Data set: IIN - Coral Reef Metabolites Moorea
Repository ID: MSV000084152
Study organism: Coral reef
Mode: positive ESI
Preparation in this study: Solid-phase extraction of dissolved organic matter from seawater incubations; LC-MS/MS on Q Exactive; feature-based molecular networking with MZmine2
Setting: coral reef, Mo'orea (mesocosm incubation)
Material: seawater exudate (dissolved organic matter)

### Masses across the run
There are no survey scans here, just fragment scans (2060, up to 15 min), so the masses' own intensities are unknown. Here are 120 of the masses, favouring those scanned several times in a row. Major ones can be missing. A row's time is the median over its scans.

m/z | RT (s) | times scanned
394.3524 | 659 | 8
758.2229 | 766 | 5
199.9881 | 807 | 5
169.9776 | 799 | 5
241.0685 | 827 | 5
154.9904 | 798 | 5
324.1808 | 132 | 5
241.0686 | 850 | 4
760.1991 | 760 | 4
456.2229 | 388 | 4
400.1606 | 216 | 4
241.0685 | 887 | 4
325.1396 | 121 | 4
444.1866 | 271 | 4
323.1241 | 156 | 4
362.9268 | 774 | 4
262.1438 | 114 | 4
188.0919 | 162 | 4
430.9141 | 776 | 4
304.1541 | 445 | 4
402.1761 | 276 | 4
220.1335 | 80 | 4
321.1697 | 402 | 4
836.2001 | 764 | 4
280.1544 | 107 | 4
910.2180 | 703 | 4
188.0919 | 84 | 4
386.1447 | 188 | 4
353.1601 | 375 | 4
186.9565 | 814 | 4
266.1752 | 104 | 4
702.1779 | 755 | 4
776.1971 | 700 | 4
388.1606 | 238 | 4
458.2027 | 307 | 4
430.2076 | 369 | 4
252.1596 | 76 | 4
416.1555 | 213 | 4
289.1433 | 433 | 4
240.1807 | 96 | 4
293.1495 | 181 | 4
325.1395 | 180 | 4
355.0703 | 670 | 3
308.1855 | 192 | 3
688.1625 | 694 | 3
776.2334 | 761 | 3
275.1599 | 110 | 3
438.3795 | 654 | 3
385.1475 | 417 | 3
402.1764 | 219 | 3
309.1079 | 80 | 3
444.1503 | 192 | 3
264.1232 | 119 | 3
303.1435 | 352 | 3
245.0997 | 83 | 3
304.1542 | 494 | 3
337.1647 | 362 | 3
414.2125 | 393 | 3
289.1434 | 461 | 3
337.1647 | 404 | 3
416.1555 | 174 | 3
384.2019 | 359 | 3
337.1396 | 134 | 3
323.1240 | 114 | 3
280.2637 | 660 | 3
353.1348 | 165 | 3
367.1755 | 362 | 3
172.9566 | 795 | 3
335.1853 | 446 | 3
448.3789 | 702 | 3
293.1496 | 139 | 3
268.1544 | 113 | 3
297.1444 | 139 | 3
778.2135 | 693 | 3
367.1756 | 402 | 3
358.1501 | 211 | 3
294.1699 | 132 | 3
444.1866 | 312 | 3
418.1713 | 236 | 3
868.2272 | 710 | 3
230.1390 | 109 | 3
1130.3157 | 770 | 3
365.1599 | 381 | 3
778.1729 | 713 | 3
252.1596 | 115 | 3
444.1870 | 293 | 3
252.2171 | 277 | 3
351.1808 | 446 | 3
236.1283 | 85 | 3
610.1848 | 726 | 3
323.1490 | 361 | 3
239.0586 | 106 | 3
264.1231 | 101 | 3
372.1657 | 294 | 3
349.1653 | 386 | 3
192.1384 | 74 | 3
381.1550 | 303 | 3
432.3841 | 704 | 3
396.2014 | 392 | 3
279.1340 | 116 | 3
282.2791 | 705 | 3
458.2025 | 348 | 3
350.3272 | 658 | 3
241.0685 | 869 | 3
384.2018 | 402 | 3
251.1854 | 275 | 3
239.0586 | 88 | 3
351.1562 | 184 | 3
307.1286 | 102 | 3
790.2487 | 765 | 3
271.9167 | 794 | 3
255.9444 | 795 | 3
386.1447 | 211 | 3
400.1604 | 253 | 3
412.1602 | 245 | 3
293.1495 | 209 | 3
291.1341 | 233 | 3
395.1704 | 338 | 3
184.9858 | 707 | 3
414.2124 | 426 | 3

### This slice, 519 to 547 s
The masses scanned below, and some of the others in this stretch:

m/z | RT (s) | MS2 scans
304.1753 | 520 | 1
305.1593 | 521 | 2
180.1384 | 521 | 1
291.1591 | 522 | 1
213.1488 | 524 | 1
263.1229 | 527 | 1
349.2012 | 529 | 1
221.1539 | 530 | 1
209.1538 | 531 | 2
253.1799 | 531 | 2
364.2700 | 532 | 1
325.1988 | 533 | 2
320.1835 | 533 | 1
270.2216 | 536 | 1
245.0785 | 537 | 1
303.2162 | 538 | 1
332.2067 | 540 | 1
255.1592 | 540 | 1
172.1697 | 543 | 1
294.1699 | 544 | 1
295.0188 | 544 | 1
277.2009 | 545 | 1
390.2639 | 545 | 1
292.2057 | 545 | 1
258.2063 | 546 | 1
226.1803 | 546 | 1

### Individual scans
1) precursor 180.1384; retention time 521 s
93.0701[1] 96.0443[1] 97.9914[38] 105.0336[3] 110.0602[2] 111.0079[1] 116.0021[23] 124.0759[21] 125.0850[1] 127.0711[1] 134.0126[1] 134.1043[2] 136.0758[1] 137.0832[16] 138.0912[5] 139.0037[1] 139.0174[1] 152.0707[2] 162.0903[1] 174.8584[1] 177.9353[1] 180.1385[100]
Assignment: Ion formula C11H18NO+; adduct and structure open.

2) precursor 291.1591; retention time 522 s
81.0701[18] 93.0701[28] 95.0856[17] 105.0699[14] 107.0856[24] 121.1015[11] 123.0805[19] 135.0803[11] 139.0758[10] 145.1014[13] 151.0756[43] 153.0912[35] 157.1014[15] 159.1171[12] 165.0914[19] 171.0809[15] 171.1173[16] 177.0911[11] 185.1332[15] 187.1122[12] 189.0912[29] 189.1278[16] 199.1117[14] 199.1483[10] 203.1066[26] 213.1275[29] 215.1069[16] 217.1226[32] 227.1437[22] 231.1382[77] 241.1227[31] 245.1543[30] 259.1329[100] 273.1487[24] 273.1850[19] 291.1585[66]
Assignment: Ion formula C17H23O4+; adduct and structure open. Confidence 0.97.
Assigned peaks:
  81.0701 = C6H9+
  93.0701 = C7H9+
  95.0856 = C7H11+
  105.0699 = C8H9+
  107.0856 = C8H11+
  121.1015 = C9H13+
  123.0805 = C8H11O+
  135.0803 = C9H11O+
  139.0758 = C8H11O2+
  145.1014 = C11H13+
  151.0756 = C9H11O2+
  153.0912 = C9H13O2+
  157.1014 = C12H13+
  159.1171 = C12H15+
  165.0914 = C10H13O2+
  171.0809 = C12H11O+
  171.1173 = C13H15+
  177.0911 = C11H13O2+
  185.1332 = C14H17+
  187.1122 = C13H15O+
  189.0912 = C12H13O2+
  189.1278 = C13H17O+
  199.1117 = C14H15O+ loss of C3H8O3
  199.1483 = C15H19+ loss of C2H4O4
  203.1066 = C13H15O2+ loss of C4H8O2
  213.1275 = C15H17O+ loss of C2H6O3
  215.1069 = C14H15O2+ loss of C3H8O2
  217.1226 = C14H17O2+ loss of C3H6O2
  227.1437 = C16H19O+ loss of CH2O2 + H2O
  231.1382 = C15H19O2+ loss of C2H4O2
  241.1227 = C16H17O2+
  245.1543 = C16H21O2+ loss of CH2O2
  259.1329 = C16H19O3+ loss of CH4O
  273.1487 = C17H21O3+ loss of H2O
  291.1585 = C17H23O4+ (precursor)

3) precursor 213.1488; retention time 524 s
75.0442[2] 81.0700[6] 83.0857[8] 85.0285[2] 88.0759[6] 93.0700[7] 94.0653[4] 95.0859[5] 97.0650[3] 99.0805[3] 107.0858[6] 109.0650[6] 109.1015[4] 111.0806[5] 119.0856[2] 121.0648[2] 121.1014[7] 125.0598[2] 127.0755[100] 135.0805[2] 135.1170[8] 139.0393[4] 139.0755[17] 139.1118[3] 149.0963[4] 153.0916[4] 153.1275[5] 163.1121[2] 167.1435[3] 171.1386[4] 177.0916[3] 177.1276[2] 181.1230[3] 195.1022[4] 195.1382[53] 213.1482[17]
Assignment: Ion formula C12H21O3+; adduct and structure open. Confidence 1.00.
Assigned peaks:
  81.0700 = C6H9+
  83.0857 = C6H11+
  93.0700 = C7H9+
  95.0859 = C7H11+
  107.0858 = C8H11+
  109.0650 = C7H9O+
  109.1015 = C8H13+
  111.0806 = C7H11O+
  121.1014 = C9H13+ loss of C3H8O3
  127.0755 = C7H11O2+ loss of C5H10O
  135.1170 = C10H15+ loss of C2H6O3
  139.0755 = C8H11O2+ loss of C4H10O
  153.1275 = C10H17O+ loss of C2H4O2
  171.1386 = C10H19O2+ loss of C2H2O
  195.1382 = C12H19O2+ loss of H2O
  213.1482 = C12H21O3+ (precursor)

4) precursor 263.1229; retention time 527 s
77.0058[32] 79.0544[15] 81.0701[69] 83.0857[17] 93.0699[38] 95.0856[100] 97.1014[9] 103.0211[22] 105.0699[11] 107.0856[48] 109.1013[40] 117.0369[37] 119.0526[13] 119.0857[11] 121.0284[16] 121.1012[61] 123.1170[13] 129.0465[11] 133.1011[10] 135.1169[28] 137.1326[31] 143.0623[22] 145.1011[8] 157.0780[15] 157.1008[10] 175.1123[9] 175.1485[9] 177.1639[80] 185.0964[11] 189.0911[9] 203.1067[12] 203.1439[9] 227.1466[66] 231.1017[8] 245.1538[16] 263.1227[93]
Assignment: Tentative composition C13H24ClOS+. Confidence 0.53.
Assigned peaks:
  77.0058 = C2H5OS+
  79.0544 = C6H7+
  81.0701 = C6H9+
  83.0857 = C6H11+
  93.0699 = C7H9+
  95.0856 = C7H11+
  97.1014 = C7H13+
  103.0211 = C4H7OS+
  105.0699 = C8H9+
  107.0856 = C8H11+
  109.1013 = C8H13+
  117.0369 = C5H9OS+
  119.0526 = C5H11OS+
  119.0857 = C9H11+
  121.1012 = C9H13+
  123.1170 = C9H15+
  129.0465 = C7H10Cl+
  133.1011 = C10H13+
  135.1169 = C10H15+
  137.1326 = C10H17+
  143.0623 = C8H12Cl+
  157.0780 = C9H14Cl+
  175.1485 = C13H19+
  177.1639 = C13H21+
  227.1466 = C13H23OS+ loss of HCl
  263.1227 = C13H24ClOS+ (precursor)

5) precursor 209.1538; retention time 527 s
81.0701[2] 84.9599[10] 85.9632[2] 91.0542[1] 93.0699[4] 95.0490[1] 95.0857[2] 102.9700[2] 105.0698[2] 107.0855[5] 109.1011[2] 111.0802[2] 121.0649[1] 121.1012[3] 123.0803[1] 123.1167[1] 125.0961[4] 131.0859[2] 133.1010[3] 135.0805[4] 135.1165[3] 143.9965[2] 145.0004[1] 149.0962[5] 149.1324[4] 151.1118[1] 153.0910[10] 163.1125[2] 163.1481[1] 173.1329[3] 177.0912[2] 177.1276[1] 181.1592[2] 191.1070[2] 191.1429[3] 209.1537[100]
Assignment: Ion formula C13H21O2+; adduct and structure open. Confidence 1.00.
Assigned peaks:
  81.0701 = C6H9+
  91.0542 = C7H7+
  93.0699 = C7H9+
  95.0490 = C6H7O+
  95.0857 = C7H11+
  105.0698 = C8H9+
  107.0855 = C8H11+
  109.1011 = C8H13+
  111.0802 = C7H11O+ loss of C6H10O
  121.0649 = C8H9O+ loss of C5H12O
  121.1012 = C9H13+ loss of C4H8O2
  123.0803 = C8H11O+ loss of C5H10O
  123.1167 = C9H15+ loss of C4H6O2
  125.0961 = C8H13O+ loss of C5H8O
  131.0859 = C10H11+
  133.1010 = C10H13+ loss of C3H8O2
  135.0805 = C9H11O+ loss of C4H10O
  135.1165 = C10H15+ loss of C3H6O2
  149.0962 = C10H13O+ loss of C3H8O
  149.1324 = C11H17+ loss of C2H4O2
  151.1118 = C10H15O+ loss of C3H6O
  153.0910 = C9H13O2+ loss of C4H8
  163.1125 = C11H15O+ loss of C2H6O
  163.1481 = C12H19+ loss of CH2O2
  173.1329 = C13H17+ loss of 2 H2O
  177.1276 = C12H17O+ loss of CH4O
  181.1592 = C12H21O+ loss of CO
  191.1429 = C13H19O+ loss of H2O
  209.1537 = C13H21O2+ (precursor)

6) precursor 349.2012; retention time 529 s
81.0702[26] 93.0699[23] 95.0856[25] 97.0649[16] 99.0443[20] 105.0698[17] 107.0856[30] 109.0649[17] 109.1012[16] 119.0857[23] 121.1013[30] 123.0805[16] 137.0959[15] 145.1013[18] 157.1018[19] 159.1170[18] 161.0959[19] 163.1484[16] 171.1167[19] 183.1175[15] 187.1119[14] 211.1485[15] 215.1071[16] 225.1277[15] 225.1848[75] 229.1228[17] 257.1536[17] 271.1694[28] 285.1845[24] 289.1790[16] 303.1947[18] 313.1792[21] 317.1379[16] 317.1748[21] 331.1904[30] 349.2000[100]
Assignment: Ion formula C20H29O5+; adduct and structure open. Confidence 1.00.
Assigned peaks:
  81.0702 = C6H9+
  93.0699 = C7H9+
  95.0856 = C7H11+
  97.0649 = C6H9O+
  99.0443 = C5H7O2+
  105.0698 = C8H9+
  107.0856 = C8H11+
  109.0649 = C7H9O+
  109.1012 = C8H13+
  119.0857 = C9H11+
  121.1013 = C9H13+
  123.0805 = C8H11O+
  137.0959 = C9H13O+
  145.1013 = C11H13+
  157.1018 = C12H13+
  159.1170 = C12H15+
  161.0959 = C11H13O+
  163.1484 = C12H19+
  171.1167 = C13H15+
  183.1175 = C14H15+
  187.1119 = C13H15O+
  211.1485 = C16H19+
  215.1071 = C14H15O2+
  225.1848 = C14H25O2+
  229.1228 = C15H17O2+
  257.1536 = C17H21O2+ loss of C3H8O3
  271.1694 = C18H23O2+ loss of C2H6O3
  285.1845 = C19H25O2+ loss of CH2O2 + H2O
  289.1790 = C18H25O3+ loss of C2H4O2
  303.1947 = C19H27O3+ loss of CH2O2
  313.1792 = C20H25O3+ loss of 2 H2O
  317.1748 = C19H25O4+ loss of CH4O
  331.1904 = C20H27O4+ loss of H2O
  349.2000 = C20H29O5+ (precursor)

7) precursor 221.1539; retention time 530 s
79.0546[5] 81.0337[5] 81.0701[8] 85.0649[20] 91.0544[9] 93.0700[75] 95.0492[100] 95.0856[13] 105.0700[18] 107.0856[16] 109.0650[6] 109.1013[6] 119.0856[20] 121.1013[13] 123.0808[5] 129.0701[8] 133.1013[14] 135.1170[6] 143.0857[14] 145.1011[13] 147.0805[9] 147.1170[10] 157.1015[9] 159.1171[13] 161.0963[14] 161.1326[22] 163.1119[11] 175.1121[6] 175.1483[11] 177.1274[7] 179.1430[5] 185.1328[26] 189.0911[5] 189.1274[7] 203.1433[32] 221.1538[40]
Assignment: Ion formula C14H21O2+; adduct and structure open. Confidence 1.00.
Assigned peaks:
  79.0546 = C6H7+
  81.0337 = C5H5O+
  81.0701 = C6H9+
  85.0649 = C5H9O+
  91.0544 = C7H7+
  93.0700 = C7H9+
  95.0492 = C6H7O+
  95.0856 = C7H11+
  105.0700 = C8H9+
  107.0856 = C8H11+
  109.0650 = C7H9O+
  109.1013 = C8H13+
  119.0856 = C9H11+
  121.1013 = C9H13+
  123.0808 = C8H11O+ loss of C6H10O
  133.1013 = C10H13+ loss of C4H8O2
  135.1170 = C10H15+ loss of C4H6O2
  143.0857 = C11H11+
  145.1011 = C11H13+ loss of C3H8O2
  147.0805 = C10H11O+ loss of C4H10O
  147.1170 = C11H15+ loss of C3H6O2
  157.1015 = C12H13+
  159.1171 = C12H15+ loss of C2H6O2
  161.0963 = C11H13O+ loss of C3H8O
  161.1326 = C12H17+ loss of C2H4O2
  163.1119 = C11H15O+ loss of C3H6O
  175.1121 = C12H15O+ loss of C2H6O
  175.1483 = C13H19+ loss of CH2O2
  177.1274 = C12H17O+ loss of C2H4O
  179.1430 = C12H19O+ loss of C2H2O
  185.1328 = C14H17+ loss of 2 H2O
  189.1274 = C13H17O+ loss of CH4O
  203.1433 = C14H19O+ loss of H2O
  221.1538 = C14H21O2+ (precursor)

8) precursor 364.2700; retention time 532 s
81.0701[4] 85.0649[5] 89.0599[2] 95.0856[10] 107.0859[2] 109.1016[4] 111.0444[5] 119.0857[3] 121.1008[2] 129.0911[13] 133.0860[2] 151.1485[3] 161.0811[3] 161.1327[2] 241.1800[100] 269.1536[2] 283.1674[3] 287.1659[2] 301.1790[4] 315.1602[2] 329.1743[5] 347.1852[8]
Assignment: C18H38NO6+; most likely C18H34O6 as [M+NH4]+. No structure assigned. Much of the strong signal is not assigned to this ion.

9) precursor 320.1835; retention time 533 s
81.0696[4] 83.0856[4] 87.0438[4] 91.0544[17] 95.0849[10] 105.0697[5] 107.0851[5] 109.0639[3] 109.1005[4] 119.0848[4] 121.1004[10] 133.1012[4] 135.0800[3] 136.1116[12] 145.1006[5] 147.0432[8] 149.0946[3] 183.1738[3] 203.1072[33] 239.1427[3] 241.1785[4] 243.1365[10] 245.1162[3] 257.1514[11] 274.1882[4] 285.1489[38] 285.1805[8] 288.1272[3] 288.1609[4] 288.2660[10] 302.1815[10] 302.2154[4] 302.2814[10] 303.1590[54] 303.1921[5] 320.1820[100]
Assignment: Ion formula C16H27NNaO4+; adduct and structure open. A better scan would help confirm this.

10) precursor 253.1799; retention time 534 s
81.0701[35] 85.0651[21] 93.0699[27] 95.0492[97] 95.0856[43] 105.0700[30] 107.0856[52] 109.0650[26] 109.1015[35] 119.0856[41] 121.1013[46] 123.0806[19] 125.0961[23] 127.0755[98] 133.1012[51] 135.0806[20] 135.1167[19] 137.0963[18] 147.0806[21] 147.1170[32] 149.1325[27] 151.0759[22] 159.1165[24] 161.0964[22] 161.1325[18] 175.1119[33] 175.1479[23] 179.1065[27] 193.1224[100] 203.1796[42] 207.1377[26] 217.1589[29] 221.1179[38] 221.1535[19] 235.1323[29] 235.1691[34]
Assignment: C15H25O3+; most likely C15H24O3 as [M+H]+. No structure assigned. Confidence 0.83.
Assigned peaks:
  81.0701 = C6H9+
  85.0651 = C5H9O+
  93.0699 = C7H9+
  95.0492 = C6H7O+
  95.0856 = C7H11+
  105.0700 = C8H9+
  107.0856 = C8H11+
  109.0650 = C7H9O+
  109.1015 = C8H13+
  119.0856 = C9H11+
  121.1013 = C9H13+
  123.0806 = C8H11O+
  125.0961 = C8H13O+
  127.0755 = C7H11O2+
  133.1012 = C10H13+
  135.0806 = C9H11O+
  135.1167 = C10H15+
  137.0963 = C9H13O+
  147.1170 = C11H15+
  149.1325 = C11H17+
  151.0759 = C9H11O2+
  159.1165 = C12H15+
  161.1325 = C12H17+ loss of C3H8O3
  175.1119 = C12H15O+
  175.1479 = C13H19+ loss of C2H6O3
  179.1065 = C11H15O2+ loss of C4H10O
  193.1224 = C12H17O2+ loss of C3H8O
  207.1377 = C13H19O2+ loss of C2H6O
  217.1589 = C15H21O+ loss of 2 H2O
  221.1535 = C14H21O2+ loss of CH4O
  235.1691 = C15H23O2+ loss of H2O

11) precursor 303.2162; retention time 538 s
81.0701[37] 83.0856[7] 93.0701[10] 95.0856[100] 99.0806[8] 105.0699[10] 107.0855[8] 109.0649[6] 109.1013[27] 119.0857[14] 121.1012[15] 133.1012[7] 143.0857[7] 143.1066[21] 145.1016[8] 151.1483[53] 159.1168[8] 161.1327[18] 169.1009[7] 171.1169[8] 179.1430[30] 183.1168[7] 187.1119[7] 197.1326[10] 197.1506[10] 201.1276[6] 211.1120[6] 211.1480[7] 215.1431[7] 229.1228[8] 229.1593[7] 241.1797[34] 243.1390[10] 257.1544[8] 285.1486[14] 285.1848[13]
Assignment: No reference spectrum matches. Candidate ion formulas, none certain: C16H31O5+ 0.29. Small ions: 161.1327 C12H17+, 151.1483 C11H19+, 145.1016 C11H13+, 143.1066 C8H15O2+, 143.0857 C11H11+, 119.0857 C9H11+, 109.1013 C8H13+, 99.0806 C6H11O+, 95.0856 C7H11+, 93.0701 C7H9+, 83.0856 C6H11+, 81.0701 C6H9+.

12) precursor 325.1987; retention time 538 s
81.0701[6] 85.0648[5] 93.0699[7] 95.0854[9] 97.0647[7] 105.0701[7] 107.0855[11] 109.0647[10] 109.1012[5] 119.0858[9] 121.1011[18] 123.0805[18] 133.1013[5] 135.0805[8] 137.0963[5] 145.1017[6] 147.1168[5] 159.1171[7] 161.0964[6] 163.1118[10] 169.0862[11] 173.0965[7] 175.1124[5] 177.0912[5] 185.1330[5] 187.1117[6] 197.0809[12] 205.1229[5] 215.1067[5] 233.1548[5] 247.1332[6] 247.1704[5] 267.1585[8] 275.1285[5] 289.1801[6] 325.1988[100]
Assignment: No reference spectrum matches. No confident formula. Small ions: 159.1171 C12H15+, 147.1168 C11H15+, 145.1017 C11H13+, 133.1013 C10H13+, 123.0805 C8H11O+, 121.1011 C9H13+, 119.0858 C9H11+, 109.1012 C8H13+, 109.0647 C7H9O+, 107.0855 C8H11+, 105.0701 C8H9+, 97.0647 C6H9O+, 95.0854 C7H11+, 93.0699 C7H9+, 85.0648 C5H9O+, 81.0701 C6H9+.

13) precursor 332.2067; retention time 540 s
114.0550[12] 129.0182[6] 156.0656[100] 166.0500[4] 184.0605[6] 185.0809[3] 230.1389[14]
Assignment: C16H30NO6+; most likely C16H29NO6 as [M+H]+. No structure assigned. Confidence 0.98.
Assigned peaks:
  114.0550 = C5H8NO2+
  129.0182 = C5H5O4+
  156.0656 = C7H10NO3+
  230.1389 = C11H20NO4+

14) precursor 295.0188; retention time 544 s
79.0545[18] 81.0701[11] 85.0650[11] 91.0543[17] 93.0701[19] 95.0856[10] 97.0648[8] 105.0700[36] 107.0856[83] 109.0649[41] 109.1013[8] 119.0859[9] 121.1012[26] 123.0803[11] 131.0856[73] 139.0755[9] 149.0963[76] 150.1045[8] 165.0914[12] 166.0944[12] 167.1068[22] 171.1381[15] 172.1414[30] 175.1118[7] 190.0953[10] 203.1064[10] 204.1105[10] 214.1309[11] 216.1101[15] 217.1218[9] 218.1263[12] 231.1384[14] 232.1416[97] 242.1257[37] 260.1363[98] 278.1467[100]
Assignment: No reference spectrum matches. No confident formula. Small ions: 93.0701 C7H9+, 91.0543 C7H7+, 85.0650 C5H9O+, 81.0701 C6H9+, 79.0545 C6H7+. Possible markers: 91.0543 (benzyl or tropylium).

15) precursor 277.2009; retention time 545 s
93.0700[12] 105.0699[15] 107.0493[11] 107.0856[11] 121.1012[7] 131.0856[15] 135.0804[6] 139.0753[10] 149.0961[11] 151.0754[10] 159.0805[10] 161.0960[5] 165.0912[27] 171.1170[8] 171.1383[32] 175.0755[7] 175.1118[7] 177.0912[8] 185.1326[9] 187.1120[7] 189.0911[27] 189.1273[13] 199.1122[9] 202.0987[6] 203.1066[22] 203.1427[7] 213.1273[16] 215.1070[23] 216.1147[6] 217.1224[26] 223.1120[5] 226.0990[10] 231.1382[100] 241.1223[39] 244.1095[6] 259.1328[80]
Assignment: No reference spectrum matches. No confident formula. Small ions: 171.1383 C10H19O2+.

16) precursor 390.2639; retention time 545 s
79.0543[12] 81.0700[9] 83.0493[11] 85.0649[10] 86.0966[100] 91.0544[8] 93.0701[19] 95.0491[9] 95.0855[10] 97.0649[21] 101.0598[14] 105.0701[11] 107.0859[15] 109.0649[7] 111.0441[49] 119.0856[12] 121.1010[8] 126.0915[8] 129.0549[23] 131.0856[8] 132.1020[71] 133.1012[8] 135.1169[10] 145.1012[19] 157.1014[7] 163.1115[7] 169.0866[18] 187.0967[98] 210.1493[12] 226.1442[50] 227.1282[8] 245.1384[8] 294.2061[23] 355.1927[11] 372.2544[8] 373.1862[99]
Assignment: C23H36NO4+; most likely C23H35NO4 as [M+H]+. No structure assigned. Confidence 0.85.
Assigned peaks:
  79.0543 = C6H7+
  81.0700 = C6H9+
  83.0493 = C5H7O+
  85.0649 = C5H9O+
  86.0966 = C5H12N+
  91.0544 = C7H7+
  93.0701 = C7H9+
  95.0491 = C6H7O+
  95.0855 = C7H11+
  97.0649 = C6H9O+
  101.0598 = C5H9O2+
  105.0701 = C8H9+
  107.0859 = C8H11+
  109.0649 = C7H9O+
  111.0441 = C6H7O2+
  119.0856 = C9H11+
  121.1010 = C9H13+
  126.0915 = C7H12NO+
  129.0549 = C6H9O3+
  131.0856 = C10H11+
  132.1020 = C6H14NO2+
  133.1012 = C10H13+
  135.1169 = C10H15+
  145.1012 = C11H13+
  157.1014 = C12H13+
  163.1115 = C11H15O+
  169.0866 = C9H13O3+
  187.0967 = C9H15O4+
  210.1493 = C12H20NO2+
  226.1442 = C12H20NO3+
  227.1282 = C12H19O4+
  294.2061 = C17H28NO3+ loss of C6H8O
  372.2544 = C23H34NO3+ loss of H2O

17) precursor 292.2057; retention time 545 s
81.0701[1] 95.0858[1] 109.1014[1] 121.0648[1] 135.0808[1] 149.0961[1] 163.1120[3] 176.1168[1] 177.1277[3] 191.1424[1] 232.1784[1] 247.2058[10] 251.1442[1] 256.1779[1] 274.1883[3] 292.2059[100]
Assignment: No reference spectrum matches. No confident formula. Small ions: 109.1014 C8H13+, 95.0858 C7H11+, 81.0701 C6H9+.

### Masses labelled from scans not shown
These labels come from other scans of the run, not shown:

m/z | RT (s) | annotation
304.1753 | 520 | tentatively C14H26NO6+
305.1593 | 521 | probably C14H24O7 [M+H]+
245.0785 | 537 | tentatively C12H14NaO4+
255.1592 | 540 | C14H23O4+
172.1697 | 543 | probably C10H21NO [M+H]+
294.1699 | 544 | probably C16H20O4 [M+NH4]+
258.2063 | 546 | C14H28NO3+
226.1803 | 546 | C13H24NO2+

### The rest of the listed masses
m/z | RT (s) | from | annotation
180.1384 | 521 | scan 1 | probably C11H18NO+
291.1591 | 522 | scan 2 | C17H23O4+
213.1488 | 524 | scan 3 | C12H21O3+
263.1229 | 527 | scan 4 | tentatively C13H24ClOS+
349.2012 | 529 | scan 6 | C20H29O5+
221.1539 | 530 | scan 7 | C14H21O2+
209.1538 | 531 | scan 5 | C13H21O2+
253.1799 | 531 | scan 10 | probably C15H24O3 [M+H]+
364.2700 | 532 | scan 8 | probably C18H34O6 [M+NH4]+ (the spectrum may be mixed)
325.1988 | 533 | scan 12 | no label
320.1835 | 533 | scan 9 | probably C16H27NNaO4+
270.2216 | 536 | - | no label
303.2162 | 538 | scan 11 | no label
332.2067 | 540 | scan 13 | probably C16H29NO6 [M+H]+
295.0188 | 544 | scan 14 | no label
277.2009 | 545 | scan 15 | no label
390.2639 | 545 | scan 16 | probably C23H35NO4 [M+H]+
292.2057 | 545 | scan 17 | no label